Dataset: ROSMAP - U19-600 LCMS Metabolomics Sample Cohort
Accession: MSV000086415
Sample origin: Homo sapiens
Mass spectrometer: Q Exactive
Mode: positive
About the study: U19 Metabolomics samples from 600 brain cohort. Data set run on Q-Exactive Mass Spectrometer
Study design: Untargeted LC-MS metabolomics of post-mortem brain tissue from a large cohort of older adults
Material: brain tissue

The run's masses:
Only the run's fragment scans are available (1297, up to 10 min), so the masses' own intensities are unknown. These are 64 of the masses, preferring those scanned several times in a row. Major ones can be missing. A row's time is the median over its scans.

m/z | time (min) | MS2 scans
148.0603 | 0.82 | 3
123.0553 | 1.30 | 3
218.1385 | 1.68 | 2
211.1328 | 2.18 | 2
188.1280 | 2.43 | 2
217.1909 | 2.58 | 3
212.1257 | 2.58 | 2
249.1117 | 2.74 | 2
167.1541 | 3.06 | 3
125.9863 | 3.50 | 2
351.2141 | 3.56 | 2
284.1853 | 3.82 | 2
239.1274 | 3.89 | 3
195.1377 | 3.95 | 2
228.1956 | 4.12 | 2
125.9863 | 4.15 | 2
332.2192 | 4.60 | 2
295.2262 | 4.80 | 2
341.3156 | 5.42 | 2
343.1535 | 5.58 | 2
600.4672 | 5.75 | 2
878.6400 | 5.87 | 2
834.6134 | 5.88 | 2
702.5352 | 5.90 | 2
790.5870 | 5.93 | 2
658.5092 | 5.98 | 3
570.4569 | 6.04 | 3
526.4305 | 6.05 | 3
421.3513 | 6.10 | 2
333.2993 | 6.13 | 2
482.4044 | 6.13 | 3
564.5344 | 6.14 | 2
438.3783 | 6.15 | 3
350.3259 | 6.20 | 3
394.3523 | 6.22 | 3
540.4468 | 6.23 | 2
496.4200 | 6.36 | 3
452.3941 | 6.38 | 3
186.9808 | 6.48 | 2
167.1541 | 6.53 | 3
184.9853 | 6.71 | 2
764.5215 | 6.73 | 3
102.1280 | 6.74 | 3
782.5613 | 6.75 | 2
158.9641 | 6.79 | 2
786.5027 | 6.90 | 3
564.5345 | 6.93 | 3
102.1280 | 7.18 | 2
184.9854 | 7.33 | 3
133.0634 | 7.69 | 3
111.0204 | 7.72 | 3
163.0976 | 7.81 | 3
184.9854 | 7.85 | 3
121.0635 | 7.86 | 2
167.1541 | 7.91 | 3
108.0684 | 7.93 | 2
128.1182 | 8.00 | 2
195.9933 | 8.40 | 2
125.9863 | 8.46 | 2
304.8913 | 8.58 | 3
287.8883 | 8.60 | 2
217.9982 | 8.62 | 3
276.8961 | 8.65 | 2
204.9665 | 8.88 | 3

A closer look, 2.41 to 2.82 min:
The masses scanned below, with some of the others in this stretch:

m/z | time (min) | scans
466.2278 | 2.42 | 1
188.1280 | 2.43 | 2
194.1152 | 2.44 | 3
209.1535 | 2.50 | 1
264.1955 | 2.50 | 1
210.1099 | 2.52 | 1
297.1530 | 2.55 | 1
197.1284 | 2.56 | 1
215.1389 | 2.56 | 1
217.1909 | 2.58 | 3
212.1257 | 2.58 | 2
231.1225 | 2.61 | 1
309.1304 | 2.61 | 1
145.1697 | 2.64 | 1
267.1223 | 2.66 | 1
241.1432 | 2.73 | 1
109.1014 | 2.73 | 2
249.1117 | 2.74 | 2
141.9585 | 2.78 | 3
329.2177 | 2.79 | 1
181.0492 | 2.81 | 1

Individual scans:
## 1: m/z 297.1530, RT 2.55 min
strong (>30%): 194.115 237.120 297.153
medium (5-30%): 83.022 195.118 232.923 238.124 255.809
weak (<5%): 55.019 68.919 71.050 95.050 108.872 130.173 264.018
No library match. No confident formula. Fragments with one fitting formula: 95.050 C6H7O+, 71.050 C4H7O+.

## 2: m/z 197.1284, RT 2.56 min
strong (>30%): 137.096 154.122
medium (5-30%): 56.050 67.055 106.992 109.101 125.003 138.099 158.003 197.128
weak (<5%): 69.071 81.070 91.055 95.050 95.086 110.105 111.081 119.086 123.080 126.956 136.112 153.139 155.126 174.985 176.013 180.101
Likely formula C10H16N2O2 ([M+H]+, ion C10H17N2O2+). Confidence 0.81.
Annotated peaks:
  m/z 197.128 C10H17N2O2+ precursor
  m/z 154.122 C9H16NO+ loss of HNCO
  m/z 137.096 C9H13O+ loss of CH4N2O
  m/z 119.086 C9H11+ loss of CH6N2O2
  m/z 109.101 C8H13+ loss of C2H4N2O2
  m/z 67.055 C5H7+ loss of C5H10N2O2
  m/z 56.050 C3H6N+ loss of C7H11NO2

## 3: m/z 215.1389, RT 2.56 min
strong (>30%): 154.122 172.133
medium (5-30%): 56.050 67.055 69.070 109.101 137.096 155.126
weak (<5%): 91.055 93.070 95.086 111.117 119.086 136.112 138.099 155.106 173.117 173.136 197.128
[M+H]+ of C10H18N2O3, probably Dethiobiotin, CC1NC(=O)NC1CCCCCC(=O)O. Confidence 0.78.
Chance of each structure for C10H18N2O3 [M+H]+:
  Dethiobiotin, CC1NC(=O)NC1CCCCCC(=O)O 78%
  none of these 22%
Annotated peaks:
  m/z 172.133 C9H18NO2+ loss of HNCO
  m/z 154.122 C9H16NO+ loss of CH3NO2
  m/z 137.096 C9H13O+ loss of CH6N2O2
  m/z 119.086 C9H11+
  m/z 109.101 C8H13+ loss of C2H6N2O3
  m/z 95.086 C7H11+ loss of C3H8N2O3
  m/z 69.070 C5H9+ loss of C5H10N2O3
  m/z 67.055 C5H7+ loss of C5H12N2O3
  m/z 56.050 C3H6N+ loss of C7H13NO3

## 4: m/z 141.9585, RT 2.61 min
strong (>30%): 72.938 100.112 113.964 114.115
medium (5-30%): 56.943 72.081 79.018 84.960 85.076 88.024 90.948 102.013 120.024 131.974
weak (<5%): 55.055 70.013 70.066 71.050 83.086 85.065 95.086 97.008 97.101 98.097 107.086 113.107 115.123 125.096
Likely inorganic or metal-containing ion. Confidence 0.80.

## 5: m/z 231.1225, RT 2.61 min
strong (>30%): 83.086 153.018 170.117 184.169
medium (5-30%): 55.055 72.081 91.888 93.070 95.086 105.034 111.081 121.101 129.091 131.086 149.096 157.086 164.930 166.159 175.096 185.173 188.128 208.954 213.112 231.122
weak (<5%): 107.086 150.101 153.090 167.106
Likely formula C11H18O5 ([M+H]+, ion C11H19O5+). Much of the strong signal is not assigned to this ion.

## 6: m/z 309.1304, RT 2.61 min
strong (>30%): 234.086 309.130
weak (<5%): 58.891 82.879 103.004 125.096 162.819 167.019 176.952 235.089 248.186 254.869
Ion formula probably C14H22NaO6+. This scan alone may not settle the call. Confidence 0.86.
Chance of each structure for C14H22O6 [M+Na]+:
  COc1cc(CCCO)cc(OC)c1OC(CO)CO 11%
  (6-acetyloxy-3,6-dimethyl-2,7-dioxooctan-3-yl) acetate, CC(=O)OC(C)(CCC(C)(OC(C)=O)C(C)=O)C(C)=O 7%
  tensyuic acid E, C=C(C(=O)O)C(CCCCCCCC(=O)OC)C(=O)O 4%
  none of these 78%
Annotated peaks:
  m/z 309.130 C14H22NaO6+ precursor
  m/z 234.086 C11H15NaO4+•
  m/z 125.096 C8H13O+ loss of C6H9NaO5

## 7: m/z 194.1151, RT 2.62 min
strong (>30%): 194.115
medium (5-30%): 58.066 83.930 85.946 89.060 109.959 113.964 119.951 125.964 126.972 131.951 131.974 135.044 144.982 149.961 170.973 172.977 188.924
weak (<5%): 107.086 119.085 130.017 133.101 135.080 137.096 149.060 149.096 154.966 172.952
Likely inorganic or metal-containing ion. This scan alone may not settle the call. Confidence 0.78.

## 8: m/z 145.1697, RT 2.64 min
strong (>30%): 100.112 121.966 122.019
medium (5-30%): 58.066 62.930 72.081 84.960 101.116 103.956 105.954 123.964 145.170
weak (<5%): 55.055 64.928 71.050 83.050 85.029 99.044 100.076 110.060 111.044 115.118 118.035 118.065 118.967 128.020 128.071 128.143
Likely formula C8H20N2 ([M+H]+, ion C8H21N2+). Much of the strong signal is not assigned to this ion.

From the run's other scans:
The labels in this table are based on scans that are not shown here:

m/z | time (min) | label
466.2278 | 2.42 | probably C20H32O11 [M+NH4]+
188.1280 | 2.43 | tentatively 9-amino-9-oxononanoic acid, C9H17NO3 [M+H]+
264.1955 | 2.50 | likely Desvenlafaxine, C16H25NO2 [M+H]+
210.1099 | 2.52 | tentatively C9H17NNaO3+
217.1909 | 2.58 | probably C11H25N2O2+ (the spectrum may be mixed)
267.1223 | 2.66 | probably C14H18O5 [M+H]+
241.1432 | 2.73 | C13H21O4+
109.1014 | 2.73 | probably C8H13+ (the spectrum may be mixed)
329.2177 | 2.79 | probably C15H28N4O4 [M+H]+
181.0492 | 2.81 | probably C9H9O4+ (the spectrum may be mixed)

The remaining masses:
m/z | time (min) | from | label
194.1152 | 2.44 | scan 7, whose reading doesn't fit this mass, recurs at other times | unknown (perhaps background, or a peak's tail)
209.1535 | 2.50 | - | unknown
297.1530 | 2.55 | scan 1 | unknown
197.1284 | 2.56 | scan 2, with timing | probably [M+H-H2O]+ of the molecule that gives 215.1389 (likely Dethiobiotin)
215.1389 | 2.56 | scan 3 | likely Dethiobiotin, C10H18N2O3 [M+H]+
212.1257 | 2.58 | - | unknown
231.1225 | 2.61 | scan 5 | probably C11H18O5 [M+H]+ (the spectrum may be mixed)
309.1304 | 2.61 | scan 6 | tentatively C14H22NaO6+
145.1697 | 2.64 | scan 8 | probably C8H20N2 [M+H]+ (the spectrum may be mixed)
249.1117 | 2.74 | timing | probably [M+H-H2O]+ of the molecule that gives 267.1223 (C14H18O5)
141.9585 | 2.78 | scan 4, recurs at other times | probably an inorganic or metal-containing ion (perhaps background, or a peak's tail)

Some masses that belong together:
- At 2.56 min, 2 masses probably come from one molecule, likely Dethiobiotin (C10H18N2O3): 215.1389 [M+H]+ and 197.1284 [M+H-H2O]+.
- At 2.66 min, 2 masses probably come from one molecule, C14H18O5: 267.1223 [M+H]+ and 249.1117 [M+H-H2O]+.